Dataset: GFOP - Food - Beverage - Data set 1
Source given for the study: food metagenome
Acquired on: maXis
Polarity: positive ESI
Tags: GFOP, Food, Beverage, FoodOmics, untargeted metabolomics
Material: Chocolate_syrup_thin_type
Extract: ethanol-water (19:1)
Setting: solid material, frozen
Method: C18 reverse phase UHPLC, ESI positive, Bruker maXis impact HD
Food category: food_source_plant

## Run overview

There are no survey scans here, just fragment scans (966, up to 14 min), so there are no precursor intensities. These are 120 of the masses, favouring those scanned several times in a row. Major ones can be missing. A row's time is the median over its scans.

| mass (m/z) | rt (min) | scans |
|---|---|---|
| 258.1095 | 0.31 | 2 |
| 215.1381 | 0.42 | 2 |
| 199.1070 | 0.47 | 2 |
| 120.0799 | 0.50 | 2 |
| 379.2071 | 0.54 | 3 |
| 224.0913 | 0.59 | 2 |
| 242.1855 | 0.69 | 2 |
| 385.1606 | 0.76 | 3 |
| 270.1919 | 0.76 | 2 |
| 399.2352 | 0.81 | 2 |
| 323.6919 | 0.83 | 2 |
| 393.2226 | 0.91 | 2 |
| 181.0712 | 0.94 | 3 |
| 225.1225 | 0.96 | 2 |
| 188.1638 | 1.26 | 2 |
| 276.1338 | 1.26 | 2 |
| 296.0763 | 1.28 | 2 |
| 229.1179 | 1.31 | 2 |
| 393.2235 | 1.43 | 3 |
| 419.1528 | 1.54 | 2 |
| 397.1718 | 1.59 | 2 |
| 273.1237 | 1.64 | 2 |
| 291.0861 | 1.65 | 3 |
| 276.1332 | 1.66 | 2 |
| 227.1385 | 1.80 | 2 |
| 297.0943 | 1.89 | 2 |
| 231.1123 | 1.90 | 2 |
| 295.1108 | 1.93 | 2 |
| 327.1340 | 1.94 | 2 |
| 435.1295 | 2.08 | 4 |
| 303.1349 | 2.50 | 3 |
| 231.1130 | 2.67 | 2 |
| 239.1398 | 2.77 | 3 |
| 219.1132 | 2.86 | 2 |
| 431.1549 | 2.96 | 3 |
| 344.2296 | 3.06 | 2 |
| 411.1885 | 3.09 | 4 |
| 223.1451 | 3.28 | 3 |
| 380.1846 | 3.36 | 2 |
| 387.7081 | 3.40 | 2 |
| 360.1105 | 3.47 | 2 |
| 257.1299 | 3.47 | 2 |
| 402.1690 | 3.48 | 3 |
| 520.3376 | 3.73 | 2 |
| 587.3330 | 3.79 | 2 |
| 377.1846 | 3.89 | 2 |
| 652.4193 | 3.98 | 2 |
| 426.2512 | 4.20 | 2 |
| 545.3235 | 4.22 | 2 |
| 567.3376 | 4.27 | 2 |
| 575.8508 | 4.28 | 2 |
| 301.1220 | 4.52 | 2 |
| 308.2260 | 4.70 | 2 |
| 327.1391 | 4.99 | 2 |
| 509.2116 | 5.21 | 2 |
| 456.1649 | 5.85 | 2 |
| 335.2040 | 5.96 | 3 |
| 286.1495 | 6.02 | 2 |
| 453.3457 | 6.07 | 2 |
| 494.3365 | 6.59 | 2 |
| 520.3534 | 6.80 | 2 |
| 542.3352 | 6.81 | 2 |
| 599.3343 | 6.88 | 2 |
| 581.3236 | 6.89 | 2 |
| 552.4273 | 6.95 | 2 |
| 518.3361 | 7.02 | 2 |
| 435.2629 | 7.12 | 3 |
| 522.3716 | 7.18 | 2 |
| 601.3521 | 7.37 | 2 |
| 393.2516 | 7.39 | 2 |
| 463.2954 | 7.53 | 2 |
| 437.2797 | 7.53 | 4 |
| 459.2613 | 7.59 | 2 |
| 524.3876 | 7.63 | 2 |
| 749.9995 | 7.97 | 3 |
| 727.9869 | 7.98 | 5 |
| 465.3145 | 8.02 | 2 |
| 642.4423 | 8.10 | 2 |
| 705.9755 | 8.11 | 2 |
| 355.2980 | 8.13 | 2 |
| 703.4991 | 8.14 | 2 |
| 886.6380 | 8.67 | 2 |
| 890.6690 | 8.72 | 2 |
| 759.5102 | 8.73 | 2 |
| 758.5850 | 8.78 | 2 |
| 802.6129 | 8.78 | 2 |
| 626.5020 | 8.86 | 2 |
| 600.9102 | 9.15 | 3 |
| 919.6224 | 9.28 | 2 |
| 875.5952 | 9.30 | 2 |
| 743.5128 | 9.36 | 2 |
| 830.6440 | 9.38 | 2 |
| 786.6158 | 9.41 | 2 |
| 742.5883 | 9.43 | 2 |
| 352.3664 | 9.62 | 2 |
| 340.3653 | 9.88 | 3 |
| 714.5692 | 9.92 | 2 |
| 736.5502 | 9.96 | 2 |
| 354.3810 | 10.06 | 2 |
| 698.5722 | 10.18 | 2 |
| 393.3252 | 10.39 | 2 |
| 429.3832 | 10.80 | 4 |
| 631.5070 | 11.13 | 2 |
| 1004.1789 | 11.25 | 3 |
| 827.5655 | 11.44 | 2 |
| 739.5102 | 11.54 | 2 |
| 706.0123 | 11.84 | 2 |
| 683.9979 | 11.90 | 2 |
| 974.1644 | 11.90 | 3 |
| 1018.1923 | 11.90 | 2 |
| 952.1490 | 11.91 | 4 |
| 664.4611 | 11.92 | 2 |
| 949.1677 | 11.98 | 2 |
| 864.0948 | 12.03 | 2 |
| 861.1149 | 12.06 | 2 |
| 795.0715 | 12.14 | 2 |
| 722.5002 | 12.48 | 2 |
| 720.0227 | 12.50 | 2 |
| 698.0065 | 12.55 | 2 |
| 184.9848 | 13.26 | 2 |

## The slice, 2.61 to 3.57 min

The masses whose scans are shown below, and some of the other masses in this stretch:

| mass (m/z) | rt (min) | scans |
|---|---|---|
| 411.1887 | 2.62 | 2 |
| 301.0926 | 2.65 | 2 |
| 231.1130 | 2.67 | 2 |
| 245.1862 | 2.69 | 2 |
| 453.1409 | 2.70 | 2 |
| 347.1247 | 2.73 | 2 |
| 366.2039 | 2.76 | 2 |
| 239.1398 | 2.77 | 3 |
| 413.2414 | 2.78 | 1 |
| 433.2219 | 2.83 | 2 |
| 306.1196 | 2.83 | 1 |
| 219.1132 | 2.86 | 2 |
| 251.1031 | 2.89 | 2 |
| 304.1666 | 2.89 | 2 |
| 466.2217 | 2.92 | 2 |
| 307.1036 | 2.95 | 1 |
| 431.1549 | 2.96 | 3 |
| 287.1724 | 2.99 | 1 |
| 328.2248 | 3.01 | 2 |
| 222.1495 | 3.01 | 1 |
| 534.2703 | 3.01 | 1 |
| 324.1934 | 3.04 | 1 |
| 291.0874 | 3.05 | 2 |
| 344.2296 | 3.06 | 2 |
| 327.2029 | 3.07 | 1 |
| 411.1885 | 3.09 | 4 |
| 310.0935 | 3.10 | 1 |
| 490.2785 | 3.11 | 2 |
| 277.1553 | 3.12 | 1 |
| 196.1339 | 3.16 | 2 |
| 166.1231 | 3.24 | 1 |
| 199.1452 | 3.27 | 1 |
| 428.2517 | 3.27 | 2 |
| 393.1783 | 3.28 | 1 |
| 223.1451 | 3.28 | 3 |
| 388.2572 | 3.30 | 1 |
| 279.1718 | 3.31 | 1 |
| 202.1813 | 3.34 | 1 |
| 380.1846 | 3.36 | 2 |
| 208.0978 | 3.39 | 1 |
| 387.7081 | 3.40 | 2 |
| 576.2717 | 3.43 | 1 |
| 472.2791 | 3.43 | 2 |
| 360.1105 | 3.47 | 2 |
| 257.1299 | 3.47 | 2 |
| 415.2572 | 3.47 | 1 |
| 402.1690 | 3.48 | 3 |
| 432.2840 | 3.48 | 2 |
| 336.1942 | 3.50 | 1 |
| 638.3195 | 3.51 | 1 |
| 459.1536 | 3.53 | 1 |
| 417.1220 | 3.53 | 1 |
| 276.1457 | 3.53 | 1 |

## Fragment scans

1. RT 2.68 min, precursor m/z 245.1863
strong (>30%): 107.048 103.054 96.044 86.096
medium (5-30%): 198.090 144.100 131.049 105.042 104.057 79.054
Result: Likely formula C12H24N2O3 ([M+H]+, ion C12H25N2O3+). This scan alone may not settle the call. Estimated probability 0.87.
Fragment ions: 79.054 = C6H7+ | 86.096 = C5H12N+ | 96.044 = C5H6NO+ | 103.054 = C8H7+ | 107.048 = C7H7O+ | 131.049 = C9H7O+ | 144.100 = C7H14NO2+
Possible structures for C12H24N2O3 [M+H]+ (probability): Isoleucylisoleucine, CCC(C)C(N)C(=O)NC(C(=O)O)C(C)CC 0.05 | Leucylleucine, CC(C)CC(N)C(=O)NC(CC(C)C)C(=O)O 0.04 | H-Leu-Ile-OH, CCC(C)C(NC(=O)C(N)CC(C)C)C(=O)O 0.04 | H-Ile-Leu-OH, CCC(C)C(N)C(=O)NC(CC(C)C)C(=O)O 0.04 | not listed 0.83

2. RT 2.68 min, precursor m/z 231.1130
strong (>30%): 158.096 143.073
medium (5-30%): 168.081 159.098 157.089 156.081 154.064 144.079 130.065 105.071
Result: Putatively Tetrahydroharman-3-carboxylic acid (C13H14N2O2, [M+H]+): CC1NC(C(=O)O)Cc2c1[nH]c1ccccc21.
Fragment ions: 130.065 = C9H8N+ indolylmethyl (quinolinium) | 154.064 = C11H8N+ (loss of C2H7NO2) | 156.081 = C11H10N+ (loss of C2H5NO2) | 158.096 = C11H12N+ (loss of C2H3NO2) | 168.081 = C12H10N+ (loss of CH5NO2)

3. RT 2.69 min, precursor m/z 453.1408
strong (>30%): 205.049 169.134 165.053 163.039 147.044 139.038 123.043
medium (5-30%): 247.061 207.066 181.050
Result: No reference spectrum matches. Formula: undetermined.

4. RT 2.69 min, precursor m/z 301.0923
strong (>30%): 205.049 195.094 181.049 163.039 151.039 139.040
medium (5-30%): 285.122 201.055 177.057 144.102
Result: Likely formula C13H16O8 ([M+H]+, ion C13H17O8+). Estimated probability 0.91.
Fragment ions: 151.039 = C8H7O3+ | 163.039 = C9H7O3+ | 181.049 = C9H9O4+ | 201.055 = C12H9O3+ | 205.049 = C11H9O4+

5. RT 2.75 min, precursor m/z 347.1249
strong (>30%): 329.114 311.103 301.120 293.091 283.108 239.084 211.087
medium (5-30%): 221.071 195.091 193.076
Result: Likely formula C17H18N2O6 ([M+H]+, ion C17H19N2O6+). Estimated probability 0.98.
Fragment ions: 193.076 = C13H9N2+ | 195.091 = C13H11N2+ | 211.087 = C13H11N2O+ | 221.071 = C14H9N2O+ | 283.108 = C16H15N2O3+ (loss of CH2O2 + H2O) | 293.091 = C17H13N2O3+ (loss of 3 H2O) | 311.103 = C17H15N2O4+ (loss of 2 H2O) | 329.114 = C17H17N2O5+ (loss of H2O)
Possible structures for C17H18N2O6 [M+H]+ (probability): O=C(O)c1cc2c([nH]c3ccccc32)c(C(O)CC(O)C(O)CO)n1 (in silico) 0.14 | not listed 0.86

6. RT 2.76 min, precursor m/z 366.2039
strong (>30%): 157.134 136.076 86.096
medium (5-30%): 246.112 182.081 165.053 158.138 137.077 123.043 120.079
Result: Likely formula C18H27N3O5 ([M+H]+, ion C18H28N3O5+). This scan alone may not settle the call. Estimated probability 0.93.
Fragment ions: 86.096 = C5H12N+ | 120.079 = C8H10N+ | 123.043 = C7H7O2+ | 136.076 = C8H10NO+ | 157.134 = C8H17N2O+ | 165.053 = C9H9O3+ | 182.081 = C9H12NO3+ | 246.112 = C14H16NO3+
Possible structures for C18H27N3O5 [M+H]+ (probability): Ile-Ala-Tyr, CCC(C)C(N)C(=O)NC(C)C(=O)NC(Cc1ccc(O)cc1)C(=O)O 0.15 | Ala-Ile-Tyr, CCC(C)C(NC(=O)C(C)N)C(=O)NC(Cc1ccc(O)cc1)C(=O)O 0.09 | Leu-Ala-Tyr, CC(C)CC(N)C(=O)NC(C)C(=O)NC(Cc1ccc(O)cc1)C(=O)O 0.05 | not listed 0.71

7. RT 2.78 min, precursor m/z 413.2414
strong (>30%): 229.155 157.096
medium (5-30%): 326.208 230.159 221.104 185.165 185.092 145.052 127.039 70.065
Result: Likely formula C19H32N4O6 ([M+H]+, ion C19H33N4O6+). Estimated probability 0.96. Likely class: Polypeptides.
Fragment ions: 70.065 = C4H8N+ | 127.039 = C6H7O3+ | 157.096 = C7H13N2O2+ | 185.092 = C8H13N2O3+ | 185.165 = C10H21N2O+ | 229.155 = C11H21N2O3+ | 326.208 = C16H28N3O4+ (loss of C3H5NO2)
Possible structures for C19H32N4O6 [M+H]+ (probability): CCC(C)C(NC(=O)C1CCCN1C(=O)C1CCCN1C(=O)C(N)CO)C(=O)O (in silico) 0.07 | CC(C)CC(NC(=O)C1CCCN1C(=O)C1CCCN1C(=O)C(N)CO)C(=O)O (in silico) 0.06 | not listed 0.87

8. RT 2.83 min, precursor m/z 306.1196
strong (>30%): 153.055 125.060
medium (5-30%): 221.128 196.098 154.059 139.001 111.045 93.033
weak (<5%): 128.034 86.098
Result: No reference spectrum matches. Formula: undetermined.

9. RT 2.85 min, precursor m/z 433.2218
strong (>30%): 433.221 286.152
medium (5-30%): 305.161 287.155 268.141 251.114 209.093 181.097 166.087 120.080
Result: Likely formula C20H28N6O5 ([M+H]+, ion C20H29N6O5+). Estimated probability 0.98.
Fragment ions: 120.080 = C8H10N+ | 166.087 = C9H12NO2+ | 181.097 = C9H13N2O2+ | 305.161 = C15H21N4O3+ | 433.221 = precursor
Possible structures (probability): N=C(N)NCCCC(NC(=O)C1CCC(=O)N1)C(=O)NC(Cc1ccccc1)C(=O)O as [M+H]+ (in silico) 0.14 | Glu-Arg-Phe, NC(N)=NCCCC(NC(=O)C(N)CCC(=O)O)C(=O)NC(Cc1ccccc1)C(=O)O as [M+H-H2O]+ 0.04 | not listed 0.82

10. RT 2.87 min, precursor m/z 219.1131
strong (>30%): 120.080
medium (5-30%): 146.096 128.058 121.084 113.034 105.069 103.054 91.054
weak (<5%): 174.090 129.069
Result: Likely formula C12H14N2O2 ([M+H]+, ion C12H15N2O2+). Estimated probability 0.99. Likely class: Carboxylic acids and derivatives.
Fragment ions: 91.054 = C7H7+ | 103.054 = C8H7+ | 105.069 = C8H9+ | 113.034 = C4H5N2O2+ | 120.080 = C8H10N+ (loss of C4H5NO2) | 129.069 = C10H9+ (loss of C2H6N2O2) | 146.096 = C10H12N+ (loss of C2H3NO2)
Possible structures for C12H14N2O2 [M+H]+ (probability): Cyclo(L-Phe-Ala), CC1NC(=O)C(Cc2ccccc2)NC1=O 0.45 | not listed 0.55

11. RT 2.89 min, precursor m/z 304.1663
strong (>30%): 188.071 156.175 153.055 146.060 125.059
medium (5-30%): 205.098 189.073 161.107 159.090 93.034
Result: [M+H]+ of C16H21N3O3; a weak lead is Val-trp, CC(C)C(N)C(=O)NC(Cc1c[nH]c2ccccc12)C(=O)O or something close to it. Estimated probability 0.58. Likely class: Carboxylic acids and derivatives. This scan alone may not settle the call.
Fragment ions: 93.034 = C6H5O+ | 125.059 = C7H9O2+ | 146.060 = C9H8NO+ | 153.055 = C8H9O3+ | 159.090 = C10H11N2+ | 161.107 = C10H13N2+ | 188.071 = C11H10NO2+ | 205.098 = C11H13N2O2+ (loss of C5H9NO)

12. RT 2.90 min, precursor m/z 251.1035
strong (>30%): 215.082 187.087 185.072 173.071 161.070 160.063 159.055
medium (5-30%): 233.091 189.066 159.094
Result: Likely formula C12H14N2O4 ([M+H]+, ion C12H15N2O4+). Estimated probability 0.97.
Fragment ions: 159.055 = C9H7N2O+ (loss of C3H8O3) | 161.070 = C9H9N2O+ (loss of C3H6O3) | 173.071 = C10H9N2O+ (loss of C2H6O3) | 185.072 = C11H9N2O+ | 187.087 = C11H11N2O+ (loss of CH2O2 + H2O) | 189.066 = C10H9N2O2+ (loss of C2H6O2) | 215.082 = C12H11N2O2+ (loss of 2 H2O) | 233.091 = C12H13N2O3+ (loss of H2O)
Possible structures for C12H14N2O4 [M+H]+ (probability): 2-(furan-2-yl)-5-(2S,3S,4-trihydroxybutyl)pyrazine, OCC(O)C(O)Cc1cnc(-c2ccco2)cn1 0.19 | OCC(O)C(O)C(O)c1cnc2ccccc2n1 0.12 | 2-(furan-2-yl)-6-(2S,3S,4-trihydroxybutyl)pyrazine, OCC(O)C(O)Cc1cncc(-c2ccco2)n1 0.09 | not listed 0.60

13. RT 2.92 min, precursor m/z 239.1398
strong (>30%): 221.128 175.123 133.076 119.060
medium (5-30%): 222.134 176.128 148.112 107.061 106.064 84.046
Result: Likely formula C12H18N2O3 ([M+H]+, ion C12H19N2O3+). This scan alone may not settle the call. Estimated probability 0.92.
Fragment ions: 106.064 = C7H8N+ | 107.061 = C6H7N2+ | 119.060 = C7H7N2+ | 133.076 = C8H9N2+ | 148.112 = C10H14N+ (loss of C2H5NO3) | 175.123 = C11H15N2+ (loss of CH2O2 + H2O) | 221.128 = C12H17N2O2+ (loss of H2O)

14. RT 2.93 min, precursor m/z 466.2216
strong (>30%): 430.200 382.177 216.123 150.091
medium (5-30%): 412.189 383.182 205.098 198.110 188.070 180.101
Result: Likely formula C22H31N3O8 ([M+H]+, ion C22H32N3O8+). Estimated probability 0.96.
Fragment ions: 150.091 = C9H12NO+ | 180.101 = C10H14NO2+ | 188.070 = C11H10NO2+ | 198.110 = C10H16NO3+ | 216.123 = C10H18NO4+ | 382.177 = C21H24N3O4+ | 412.189 = C20H30NO8+ (loss of C2H2N2) | 430.200 = C22H28N3O6+ (loss of 2 H2O)
Possible structures for C22H31N3O8 [M+H]+ (probability): CC(C)C(NCC(=O)C(O)C(O)C(O)CO)C(=O)NC(Cc1c[nH]c2ccccc12)C(=O)O (in silico) 0.12 | CC(C)C(NCC1(O)OC(CO)C(O)C1O)C(=O)NC(Cc1c[nH]c2ccccc12)C(=O)O (in silico) 0.07 | not listed 0.81

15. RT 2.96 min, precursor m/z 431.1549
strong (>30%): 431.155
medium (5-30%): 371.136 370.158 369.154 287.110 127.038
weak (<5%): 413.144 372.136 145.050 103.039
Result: Likely formula C17H28O11 ([M+Na]+, ion C17H28NaO11+). Estimated probability 0.93.
Fragment ions: 103.039 = C4H7O3+ | 127.038 = C6H7O3+ | 145.050 = C6H9O4+ | 369.154 = C16H26NaO8+ (loss of CH2O3) | 371.136 = C17H23O9+ | 413.144 = C17H26NaO10+ (loss of H2O) | 431.155 = precursor

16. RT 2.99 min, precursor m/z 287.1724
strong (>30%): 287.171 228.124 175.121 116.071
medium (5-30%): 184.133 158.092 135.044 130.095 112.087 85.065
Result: Best ion formula, uncertain: C12H23N4O4+. Estimated probability 0.53.
Fragment ions: 85.065 = C5H9O+ | 112.087 = C5H10N3+ | 116.071 = C5H10NO2+ | 130.095 = C5H12N3O+ | 135.044 = C8H7O2+ | 158.092 = C6H12N3O2+ | 175.121 = C11H15N2+ | 184.133 = C10H18NO2+ | 228.124 = C11H18NO4+ (loss of CH5N3) | 287.171 = precursor

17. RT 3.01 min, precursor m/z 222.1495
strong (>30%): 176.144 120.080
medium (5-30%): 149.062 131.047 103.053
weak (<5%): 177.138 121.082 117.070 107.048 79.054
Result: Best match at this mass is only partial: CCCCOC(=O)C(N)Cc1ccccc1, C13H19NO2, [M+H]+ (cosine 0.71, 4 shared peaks). Candidate ion formulas, none certain: C13H20NO2+, score 0.82. If right, neutral C13H19NO2, [M+H]+. If C13H20NO2+: fragments: 176.144 C12H18N+, 120.080 C8H10N+, 103.053 C8H7+. Losses from the precursor: CH2O2 to 176.144.

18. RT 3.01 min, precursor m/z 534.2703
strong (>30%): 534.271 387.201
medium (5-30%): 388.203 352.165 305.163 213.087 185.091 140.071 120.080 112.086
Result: Likely formula C24H35N7O7 ([M+H]+, ion C24H36N7O7+). Estimated probability 0.91.
Fragment ions: 112.086 = C5H10N3+ | 120.080 = C8H10N+ | 140.071 = C7H10NO2+ | 185.091 = C8H13N2O3+ | 352.165 = C20H22N3O3+
Possible structures for C24H35N7O7 [M+H]+ (probability): CC(O)C(NC(=O)C1CCC(=O)N1)C(=O)NC(CCCNC(=N)N)C(=O)NC(Cc1ccccc1)C(=O)O (in silico) 0.17 | not listed 0.83

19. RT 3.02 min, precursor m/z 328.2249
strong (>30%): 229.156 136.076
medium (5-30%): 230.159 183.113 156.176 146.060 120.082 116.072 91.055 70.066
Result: Likely formula C16H29N3O4 ([M+H]+, ion C16H30N3O4+). Estimated probability 0.93.
Fragment ions: 70.066 = C4H8N+ | 91.055 = C7H7+ | 120.082 = C8H10N+ | 136.076 = C8H10NO+ | 146.060 = C9H8NO+ | 156.176 = C10H22N+ | 183.113 = C9H15N2O2+
Possible structures for C16H29N3O4 [M+H]+ (probability): Diprotin B, CC(C)CC(NC(=O)C1CCCN1C(=O)C(N)C(C)C)C(=O)O 0.31 | CCC(C)C(NC(=O)C1CCCN1C(=O)C(N)C(C)C)C(=O)O 0.10 | not listed 0.59

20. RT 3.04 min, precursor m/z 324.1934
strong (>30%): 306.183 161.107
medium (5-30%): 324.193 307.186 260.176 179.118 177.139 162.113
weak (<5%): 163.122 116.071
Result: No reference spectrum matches. Candidate ion formulas, none certain: C14H31NO5P+, score 0.50; C16H26N3O4+, score 0.47. If right, neutral C14H30NO5P, [M+H]+. Losses from the precursor: H2O to 306.183, CH2O2 + H2O to 260.176.

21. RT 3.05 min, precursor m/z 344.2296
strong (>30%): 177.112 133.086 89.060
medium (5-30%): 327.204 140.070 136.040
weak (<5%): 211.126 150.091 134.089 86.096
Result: Best structure, with high confidence: heptaethylene glycol, OCCOCCOCCOCCOCCOCCOCCO (C14H30O8, [M+NH4]+). Estimated probability 0.93.
Fragment ions: 89.060 = C4H9O2+ (*CCOCCO) | 133.086 = C6H13O3+ (*CCOCCOCCO) | 150.091 = C9H12NO+ | 177.112 = C8H17O4+ (*CCOCCOCCOCCO)
Possible structures for C14H30O8 [M+NH4]+ (probability): heptaethylene glycol, OCCOCCOCCOCCOCCOCCOCCO 0.93 | not listed 0.07

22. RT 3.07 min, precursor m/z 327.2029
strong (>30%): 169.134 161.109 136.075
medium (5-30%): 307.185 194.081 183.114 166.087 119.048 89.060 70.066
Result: Comes out with scan 21, and the two masses fit one molecule, C14H30O8, as [M+NH4]+ there and [M+H]+ here. Without that clue: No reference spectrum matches. Formula: undetermined. Fragments with one fitting formula: 89.060 C4H9O2+, 70.066 C4H8N+. Commonly read as 89.060 (polyethylene glycol unit), 70.066 (proline immonium), though other structures fit.

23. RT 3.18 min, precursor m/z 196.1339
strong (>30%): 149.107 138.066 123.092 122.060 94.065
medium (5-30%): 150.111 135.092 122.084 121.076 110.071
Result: Ion formula C11H18NO2+; adduct and structure open. Some main peaks are unassigned, so the spectrum may be mixed.

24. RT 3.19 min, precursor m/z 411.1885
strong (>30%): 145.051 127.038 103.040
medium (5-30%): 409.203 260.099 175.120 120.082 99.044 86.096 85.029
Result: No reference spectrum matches. Formula: undetermined. Fragments with one fitting formula: 86.096 C5H12N+, 85.029 C4H5O2+.

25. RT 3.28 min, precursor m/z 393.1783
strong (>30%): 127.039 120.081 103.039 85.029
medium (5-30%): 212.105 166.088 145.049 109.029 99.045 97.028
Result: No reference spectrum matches. Formula: undetermined. Fragments with one fitting formula: 85.029 C4H5O2+.

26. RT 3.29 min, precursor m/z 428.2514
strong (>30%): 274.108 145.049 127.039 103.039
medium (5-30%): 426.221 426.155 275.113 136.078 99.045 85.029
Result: Likely formula C18H34O10 ([M+NH4]+, ion C18H38NO10+). This scan alone may not settle the call. Estimated probability 0.89.
Fragment ions: 85.029 = C4H5O2+ | 99.045 = C5H7O2+ | 103.039 = C4H7O3+ | 127.039 = C6H7O3+ | 145.049 = C6H9O4+

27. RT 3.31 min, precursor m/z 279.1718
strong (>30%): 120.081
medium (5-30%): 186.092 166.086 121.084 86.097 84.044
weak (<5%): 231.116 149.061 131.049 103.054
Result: [M+H]+ of C15H22N2O3; a weak lead is 2-[[(2S)-2-amino-3-phenylpropanoyl]amino]hexanoic acid, CCCCC(NC(=O)C(N)Cc1ccccc1)C(=O)O or something close to it. Estimated probability 0.52.
Fragment ions: 84.044 = C4H6NO+ | 86.097 = C5H12N+ | 103.054 = C8H7+ | 120.081 = C8H10N+ | 166.086 = C9H12NO2+ | 186.092 = C12H12NO+

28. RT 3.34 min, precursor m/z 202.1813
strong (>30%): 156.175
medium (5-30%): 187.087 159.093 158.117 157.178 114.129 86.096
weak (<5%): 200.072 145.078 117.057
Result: Likely formula C11H23NO2 ([M+H]+, ion C11H24NO2+). Estimated probability 0.89.
Fragment ions: 86.096 = C5H12N+ | 114.129 = C7H16N+ (loss of C4H8O2) | 156.175 = C10H22N+ (loss of CH2O2) | 158.117 = C8H16NO2+ (loss of C3H8)
Possible structures for C11H23NO2 [M+H]+ (probability): 2-(hexylamino)-3-methylbutanoic acid, CCCCCCNC(C(=O)O)C(C)C 0.07 | 4-methyl-2-(pentylamino)pentanoic acid, CCCCCNC(CC(C)C)C(=O)O 0.05 | 3-methyl-2-(4-methylpentylamino)butanoic acid, CC(C)CCCNC(C(=O)O)C(C)C 0.04 | not listed 0.84

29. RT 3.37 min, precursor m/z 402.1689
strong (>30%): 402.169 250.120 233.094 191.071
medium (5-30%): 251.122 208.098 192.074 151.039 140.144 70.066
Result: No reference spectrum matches. Candidate ion formulas, none certain: C17H28N3O6S+, score 0.39; C20H24N3O6+, score 0.14. Fragments with one fitting formula: 140.144 C9H18N+, 70.066 C4H8N+.

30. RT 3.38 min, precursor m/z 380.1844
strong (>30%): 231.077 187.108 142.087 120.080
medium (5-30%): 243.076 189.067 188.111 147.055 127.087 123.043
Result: [M+H]+ of C18H25N3O6; a weak lead is Asp-Val-Phe, CC(C)C(NC(=O)C(N)CC(=O)O)C(=O)NC(Cc1ccccc1)C(=O)O or something close to it. This scan alone may not settle the call. Estimated probability 0.64.
Fragment ions: 120.080 = C8H10N+ | 123.043 = C7H7O2+ | 127.087 = C6H11N2O+ | 142.087 = C7H12NO2+ | 147.055 = C8H7N2O+ | 187.108 = C8H15N2O3+

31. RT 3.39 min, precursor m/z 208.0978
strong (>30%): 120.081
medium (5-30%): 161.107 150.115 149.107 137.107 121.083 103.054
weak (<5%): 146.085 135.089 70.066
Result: Likely N-acetylphenylalanine, CC(=O)NC(Cc1ccccc1)C(=O)O (C11H13NO3, [M+H]+). Estimated probability 0.76. Likely class: Carboxylic acids and derivatives.
Fragment ions: 103.054 = C8H7+ | 120.081 = C8H10N+ phenylalanine immonium
Possible structures for C11H13NO3 [M+H]+ (probability): N-acetylphenylalanine, CC(=O)NC(Cc1ccccc1)C(=O)O 0.76 | not listed 0.24

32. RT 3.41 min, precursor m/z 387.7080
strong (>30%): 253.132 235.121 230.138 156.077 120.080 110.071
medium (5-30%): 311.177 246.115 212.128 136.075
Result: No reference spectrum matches. Formula: undetermined.

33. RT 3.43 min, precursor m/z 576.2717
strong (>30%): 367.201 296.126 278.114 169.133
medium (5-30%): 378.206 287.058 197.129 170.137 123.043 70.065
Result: Likely formula C27H37N5O9 ([M+H]+, ion C27H38N5O9+). Estimated probability 0.77.
Fragment ions: 70.065 = C4H8N+ | 123.043 = C7H7O2+ | 169.133 = C9H17N2O+ | 296.126 = C18H18NO3+ | 378.206 = C24H28NO3+
Possible structures for C27H37N5O9 [M+H]+ (probability): CC(C)C(NC(=O)C1CCCN1C(=O)C(CO)NC(=O)C1CCC(=O)N1)C(=O)NC(Cc1ccc(O)cc1)C(=O)O (in silico) 0.11 | not listed 0.89

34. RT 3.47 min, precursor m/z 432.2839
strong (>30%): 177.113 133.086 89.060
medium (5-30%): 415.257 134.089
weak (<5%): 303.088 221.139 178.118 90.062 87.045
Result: Likely Nonaethylene glycol, OCCOCCOCCOCCOCCOCCOCCOCCOCCO (C18H38O10, [M+NH4]+). Estimated probability 0.87.
Fragment ions: 89.060 = C4H9O2+ (*CCOCCO) | 133.086 = C6H13O3+ (*CCOCCOCCO) | 177.113 = C8H17O4+ (*CCOCCOCCOCCO) | 221.139 = C10H21O5+ (*CCOCCOCCOCCOCCO)
Possible structures for C18H38O10 [M+NH4]+ (probability): Nonaethylene glycol, OCCOCCOCCOCCOCCOCCOCCOCCOCCO 0.87 | not listed 0.13

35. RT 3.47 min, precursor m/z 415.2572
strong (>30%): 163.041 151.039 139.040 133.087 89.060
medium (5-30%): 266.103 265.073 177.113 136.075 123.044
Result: Elutes with scan 34, and together they fit one molecule, C18H38O10, as [M+NH4]+ there and [M+H]+ here. Likely Nonaethylene glycol, OCCOCCOCCOCCOCCOCCOCCOCCOCCO (C18H38O10, [M+H]+). Estimated probability 0.79.
Fragment ions: 89.060 = C4H9O2+ (*CCOCCO) | 123.044 = C7H7O2+ | 133.087 = C6H13O3+ (*CCOCCOCCO) | 139.040 = C7H7O3+ | 151.039 = C8H7O3+ | 177.113 = C8H17O4+ (*CCOCCOCCOCCO)
Possible structures for C18H38O10 [M+H]+ (probability): Nonaethylene glycol, OCCOCCOCCOCCOCCOCCOCCOCCOCCO 0.79 | not listed 0.21

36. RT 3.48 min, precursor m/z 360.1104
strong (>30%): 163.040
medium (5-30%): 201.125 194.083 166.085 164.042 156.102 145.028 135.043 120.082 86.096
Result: [M+H]+ of C18H17NO7; a weak lead is Clovamide, O=C(C=Cc1ccc(O)c(O)c1)NC(Cc1ccc(O)c(O)c1)C(=O)O or something close to it. Estimated probability 0.51.
Fragment ions: 120.082 = C8H10N+ | 135.043 = C8H7O2+ | 145.028 = C9H5O2+ | 166.085 = C9H12NO2+
Possible structures for C18H17NO7 [M+H]+ (probability): Clovamide, O=C(C=Cc1ccc(O)c(O)c1)NC(Cc1ccc(O)c(O)c1)C(=O)O 0.16 | not listed 0.84

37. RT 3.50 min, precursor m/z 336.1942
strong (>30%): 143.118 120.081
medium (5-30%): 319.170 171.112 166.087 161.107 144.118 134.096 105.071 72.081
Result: Likely formula C17H25N3O4 ([M+H]+, ion C17H26N3O4+). Estimated probability 0.80.
Fragment ions: 72.081 = C4H10N+ | 105.071 = C8H9+ | 120.081 = C8H10N+ | 134.096 = C9H12N+ | 143.118 = C7H15N2O+ | 161.107 = C10H13N2+ | 166.087 = C9H12NO2+ | 171.112 = C8H15N2O2+
Possible structures for C17H25N3O4 [M+H]+ (probability): Gly-Leu-Phe, CC(C)CC(NC(=O)CN)C(=O)NC(Cc1ccccc1)C(=O)O 0.22 | Val-Ala-Phe, CC(NC(=O)C(N)C(C)C)C(=O)NC(Cc1ccccc1)C(=O)O 0.15 | Ala-Val-Phe, CC(N)C(=O)NC(C(=O)NC(Cc1ccccc1)C(=O)O)C(C)C 0.06 | not listed 0.57

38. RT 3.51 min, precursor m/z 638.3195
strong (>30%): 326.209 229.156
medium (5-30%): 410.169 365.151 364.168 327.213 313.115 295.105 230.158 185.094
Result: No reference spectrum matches. Formula: undetermined.

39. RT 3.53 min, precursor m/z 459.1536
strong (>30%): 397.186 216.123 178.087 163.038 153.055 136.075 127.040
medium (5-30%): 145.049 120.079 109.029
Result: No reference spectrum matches. Formula: undetermined.

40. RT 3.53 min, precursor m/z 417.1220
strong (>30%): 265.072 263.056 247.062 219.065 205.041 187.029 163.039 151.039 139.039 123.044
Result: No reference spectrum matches. Candidate ion formulas, none certain: C19H21N4O5S+, score 0.15.

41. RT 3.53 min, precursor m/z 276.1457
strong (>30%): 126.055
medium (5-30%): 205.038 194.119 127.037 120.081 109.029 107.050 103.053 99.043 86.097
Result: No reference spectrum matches. Formula: undetermined. Fragments with one fitting formula: 86.097 C5H12N+. Commonly read as 86.097 (leucine or isoleucine immonium), though other structures fit.

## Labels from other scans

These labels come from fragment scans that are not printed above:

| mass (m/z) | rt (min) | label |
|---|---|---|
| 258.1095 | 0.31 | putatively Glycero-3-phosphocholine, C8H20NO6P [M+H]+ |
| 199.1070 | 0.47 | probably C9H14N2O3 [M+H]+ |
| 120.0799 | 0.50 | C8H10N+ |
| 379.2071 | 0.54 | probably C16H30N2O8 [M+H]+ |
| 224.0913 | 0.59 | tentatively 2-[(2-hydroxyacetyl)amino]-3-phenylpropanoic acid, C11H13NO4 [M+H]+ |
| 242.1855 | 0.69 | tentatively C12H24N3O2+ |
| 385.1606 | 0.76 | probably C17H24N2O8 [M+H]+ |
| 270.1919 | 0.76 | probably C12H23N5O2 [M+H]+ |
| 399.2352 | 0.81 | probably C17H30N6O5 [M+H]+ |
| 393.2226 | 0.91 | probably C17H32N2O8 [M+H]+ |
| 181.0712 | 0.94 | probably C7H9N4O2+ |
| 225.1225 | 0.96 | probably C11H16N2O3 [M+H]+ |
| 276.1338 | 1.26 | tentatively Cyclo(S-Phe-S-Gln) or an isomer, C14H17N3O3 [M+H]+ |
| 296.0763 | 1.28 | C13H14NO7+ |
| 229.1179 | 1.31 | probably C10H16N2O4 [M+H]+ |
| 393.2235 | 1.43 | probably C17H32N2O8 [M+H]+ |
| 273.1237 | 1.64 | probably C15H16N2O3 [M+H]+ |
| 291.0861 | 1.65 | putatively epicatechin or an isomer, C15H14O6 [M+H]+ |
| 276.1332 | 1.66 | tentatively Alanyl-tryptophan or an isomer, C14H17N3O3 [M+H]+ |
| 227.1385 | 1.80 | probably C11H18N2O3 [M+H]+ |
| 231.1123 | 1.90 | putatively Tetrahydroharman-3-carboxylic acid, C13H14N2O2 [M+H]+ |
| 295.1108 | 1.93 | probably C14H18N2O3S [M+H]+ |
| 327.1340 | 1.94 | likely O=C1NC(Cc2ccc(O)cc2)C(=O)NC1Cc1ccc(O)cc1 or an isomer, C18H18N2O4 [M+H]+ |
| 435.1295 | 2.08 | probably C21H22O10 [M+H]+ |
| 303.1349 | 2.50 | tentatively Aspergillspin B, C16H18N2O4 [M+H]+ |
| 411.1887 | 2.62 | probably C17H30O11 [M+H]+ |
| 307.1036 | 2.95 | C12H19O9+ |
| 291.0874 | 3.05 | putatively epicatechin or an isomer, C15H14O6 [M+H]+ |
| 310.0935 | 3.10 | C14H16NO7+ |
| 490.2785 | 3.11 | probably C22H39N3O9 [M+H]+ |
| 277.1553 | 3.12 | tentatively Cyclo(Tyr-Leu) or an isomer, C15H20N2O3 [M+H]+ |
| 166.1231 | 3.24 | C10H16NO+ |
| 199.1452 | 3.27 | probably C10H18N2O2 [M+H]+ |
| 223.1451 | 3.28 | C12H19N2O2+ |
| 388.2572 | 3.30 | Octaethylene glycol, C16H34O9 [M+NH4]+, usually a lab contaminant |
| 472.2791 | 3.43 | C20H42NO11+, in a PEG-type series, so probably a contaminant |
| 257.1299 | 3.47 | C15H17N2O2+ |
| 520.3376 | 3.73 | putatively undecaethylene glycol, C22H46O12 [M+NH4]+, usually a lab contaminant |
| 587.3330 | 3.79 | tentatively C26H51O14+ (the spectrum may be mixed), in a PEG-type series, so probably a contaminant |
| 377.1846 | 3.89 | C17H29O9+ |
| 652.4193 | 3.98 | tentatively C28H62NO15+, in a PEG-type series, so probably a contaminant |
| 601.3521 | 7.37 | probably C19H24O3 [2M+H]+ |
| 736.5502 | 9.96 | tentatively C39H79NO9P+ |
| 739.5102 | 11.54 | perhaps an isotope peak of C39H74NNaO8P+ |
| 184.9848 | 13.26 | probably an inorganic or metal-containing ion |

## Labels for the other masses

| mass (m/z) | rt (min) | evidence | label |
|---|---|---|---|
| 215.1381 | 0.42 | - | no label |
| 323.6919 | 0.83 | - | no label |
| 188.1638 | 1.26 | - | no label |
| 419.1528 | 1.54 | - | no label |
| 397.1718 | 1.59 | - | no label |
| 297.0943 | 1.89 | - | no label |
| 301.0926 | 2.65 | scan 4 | probably C13H16O8 [M+H]+ |
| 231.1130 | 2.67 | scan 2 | putatively Tetrahydroharman-3-carboxylic acid, C13H14N2O2 [M+H]+ |
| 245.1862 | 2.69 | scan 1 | probably C12H24N2O3 [M+H]+ |
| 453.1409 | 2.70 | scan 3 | no label |
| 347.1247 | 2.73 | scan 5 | probably C17H18N2O6 [M+H]+ |
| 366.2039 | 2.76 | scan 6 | probably C18H27N3O5 [M+H]+ |
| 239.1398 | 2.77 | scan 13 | probably C12H18N2O3 [M+H]+ |
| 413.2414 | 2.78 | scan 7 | probably C19H32N4O6 [M+H]+ |
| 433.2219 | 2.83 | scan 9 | probably C20H28N6O5 [M+H]+ |
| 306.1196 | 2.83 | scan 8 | no label |
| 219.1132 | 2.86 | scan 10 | probably C12H14N2O2 [M+H]+ |
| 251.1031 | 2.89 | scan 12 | probably C12H14N2O4 [M+H]+ |
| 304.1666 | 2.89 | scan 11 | tentatively Val-trp or an isomer, C16H21N3O3 [M+H]+ |
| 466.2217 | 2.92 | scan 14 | probably C22H31N3O8 [M+H]+ |
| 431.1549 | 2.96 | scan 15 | probably C17H28O11 [M+Na]+ |
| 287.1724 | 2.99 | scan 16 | tentatively C12H23N4O4+ |
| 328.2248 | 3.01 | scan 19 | probably C16H29N3O4 [M+H]+ |
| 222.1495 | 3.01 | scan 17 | no label |
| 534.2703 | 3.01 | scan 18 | probably C24H35N7O7 [M+H]+ |
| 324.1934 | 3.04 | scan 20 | no label |
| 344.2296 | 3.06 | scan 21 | heptaethylene glycol, C14H30O8 [M+NH4]+, usually a lab contaminant |
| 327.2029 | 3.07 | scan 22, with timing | probably [M+H]+ of the molecule that gives 344.2296 (heptaethylene glycol), usually a lab contaminant |
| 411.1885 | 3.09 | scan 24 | no label |
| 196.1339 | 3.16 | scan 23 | probably C11H18NO2+ (the spectrum may be mixed) |
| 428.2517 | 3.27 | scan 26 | probably C18H34O10 [M+NH4]+, in a PEG-type series, so probably a contaminant |
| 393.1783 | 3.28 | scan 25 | no label |
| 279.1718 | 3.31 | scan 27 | tentatively 2-[[(2S)-2-amino-3-phenylpropanoyl]amino]hexanoic acid or an isomer, C15H22N2O3 [M+H]+ |
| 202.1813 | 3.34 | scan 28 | probably C11H23NO2 [M+H]+ |
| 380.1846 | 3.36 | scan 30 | tentatively Asp-Val-Phe or an isomer, C18H25N3O6 [M+H]+ |
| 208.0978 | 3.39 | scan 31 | likely N-acetylphenylalanine, C11H13NO3 [M+H]+ |
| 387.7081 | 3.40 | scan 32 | no label |
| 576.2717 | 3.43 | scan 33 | probably C27H37N5O9 [M+H]+ |
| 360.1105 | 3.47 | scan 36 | tentatively Clovamide or an isomer, C18H17NO7 [M+H]+ |
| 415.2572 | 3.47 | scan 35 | likely Nonaethylene glycol, C18H38O10 [M+H]+, usually a lab contaminant |
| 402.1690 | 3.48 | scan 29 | no label |
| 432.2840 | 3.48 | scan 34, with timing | probably [M+NH4]+ of the molecule that gives 415.2572 (likely Nonaethylene glycol), usually a lab contaminant |
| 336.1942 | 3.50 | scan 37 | probably C17H25N3O4 [M+H]+ |
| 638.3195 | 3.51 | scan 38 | no label |
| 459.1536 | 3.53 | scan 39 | no label |
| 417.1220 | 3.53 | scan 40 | no label |
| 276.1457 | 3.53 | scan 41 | no label |
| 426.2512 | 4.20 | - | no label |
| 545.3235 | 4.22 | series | likely an ethoxylated polymer, one of a series 44.026 Da apart in neutral mass |
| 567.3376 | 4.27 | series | likely an ethoxylated polymer, one of a series 44.026 Da apart in neutral mass |
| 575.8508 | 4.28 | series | likely an ethoxylated polymer, one of a series 44.026 Da apart in neutral mass |
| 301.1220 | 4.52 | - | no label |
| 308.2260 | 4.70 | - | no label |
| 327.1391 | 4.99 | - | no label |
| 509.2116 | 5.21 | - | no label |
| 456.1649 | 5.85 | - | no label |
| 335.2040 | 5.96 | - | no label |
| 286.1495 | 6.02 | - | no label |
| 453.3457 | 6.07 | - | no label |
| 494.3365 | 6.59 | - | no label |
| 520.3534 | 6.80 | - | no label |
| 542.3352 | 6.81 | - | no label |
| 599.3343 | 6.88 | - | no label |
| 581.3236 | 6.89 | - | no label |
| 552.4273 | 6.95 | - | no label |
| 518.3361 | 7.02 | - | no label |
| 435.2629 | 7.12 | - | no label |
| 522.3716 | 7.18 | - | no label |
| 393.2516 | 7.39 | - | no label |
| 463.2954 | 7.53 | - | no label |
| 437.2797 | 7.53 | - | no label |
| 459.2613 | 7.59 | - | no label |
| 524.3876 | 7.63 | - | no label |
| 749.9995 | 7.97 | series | likely an ethoxylated polymer, one of a series 44.026 Da apart in neutral mass |
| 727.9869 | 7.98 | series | likely an ethoxylated polymer, one of a series 44.026 Da apart in neutral mass |
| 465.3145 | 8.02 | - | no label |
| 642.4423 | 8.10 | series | likely an ethoxylated polymer, one of a series 44.026 Da apart in neutral mass |
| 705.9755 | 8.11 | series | likely an ethoxylated polymer, one of a series 44.026 Da apart in neutral mass |
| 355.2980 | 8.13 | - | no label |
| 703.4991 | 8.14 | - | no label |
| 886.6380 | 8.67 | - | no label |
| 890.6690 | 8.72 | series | likely an ethoxylated polymer, one of a series 44.026 Da apart in neutral mass |
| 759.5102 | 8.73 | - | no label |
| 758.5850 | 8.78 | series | likely an ethoxylated polymer, one of a series 44.026 Da apart in neutral mass |
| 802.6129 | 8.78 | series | likely an ethoxylated polymer, one of a series 44.026 Da apart in neutral mass |
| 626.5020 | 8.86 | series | likely an ethoxylated polymer, one of a series 44.026 Da apart in neutral mass |
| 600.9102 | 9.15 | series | likely an ethoxylated polymer, one of a series 44.026 Da apart in neutral mass |
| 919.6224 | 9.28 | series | likely an ethoxylated polymer, one of a series 44.026 Da apart in neutral mass |
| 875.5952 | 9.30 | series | likely an ethoxylated polymer, one of a series 44.026 Da apart in neutral mass |
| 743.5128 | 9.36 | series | likely an ethoxylated polymer, one of a series 44.026 Da apart in neutral mass |
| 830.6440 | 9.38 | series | likely an ethoxylated polymer, one of a series 44.026 Da apart in neutral mass |
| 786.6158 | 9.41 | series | likely an ethoxylated polymer, one of a series 44.026 Da apart in neutral mass |
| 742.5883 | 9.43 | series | likely an ethoxylated polymer, one of a series 44.026 Da apart in neutral mass |
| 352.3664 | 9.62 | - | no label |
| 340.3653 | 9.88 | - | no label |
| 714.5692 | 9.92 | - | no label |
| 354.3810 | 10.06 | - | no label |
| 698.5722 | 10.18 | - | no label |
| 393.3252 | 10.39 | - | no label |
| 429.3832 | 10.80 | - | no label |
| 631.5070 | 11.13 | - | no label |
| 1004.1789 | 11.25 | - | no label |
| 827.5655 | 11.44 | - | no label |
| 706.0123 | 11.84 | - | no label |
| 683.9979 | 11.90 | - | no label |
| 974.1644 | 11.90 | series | likely an ethoxylated polymer, one of a series 44.026 Da apart in neutral mass |
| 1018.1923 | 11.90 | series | likely an ethoxylated polymer, one of a series 44.026 Da apart in neutral mass |
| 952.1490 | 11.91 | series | likely an ethoxylated polymer, one of a series 44.026 Da apart in neutral mass |
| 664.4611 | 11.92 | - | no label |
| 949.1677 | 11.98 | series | likely an ethoxylated polymer, one of a series 44.026 Da apart in neutral mass |
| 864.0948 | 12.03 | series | likely an ethoxylated polymer, one of a series 44.026 Da apart in neutral mass |
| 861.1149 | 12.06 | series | likely an ethoxylated polymer, one of a series 44.026 Da apart in neutral mass |
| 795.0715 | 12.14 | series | likely an ethoxylated polymer, one of a series 44.026 Da apart in neutral mass |
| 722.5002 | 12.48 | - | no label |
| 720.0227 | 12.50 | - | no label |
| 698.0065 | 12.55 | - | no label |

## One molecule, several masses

- At 3.06 min, 2 masses probably come from one molecule, heptaethylene glycol (C14H30O8), usually a lab contaminant: 344.2296 [M+NH4]+ and 327.2029 [M+H]+.
- At 3.47 min, 2 masses probably come from one molecule, likely Nonaethylene glycol (C18H38O10), usually a lab contaminant: 415.2572 [M+H]+ and 432.2840 [M+NH4]+.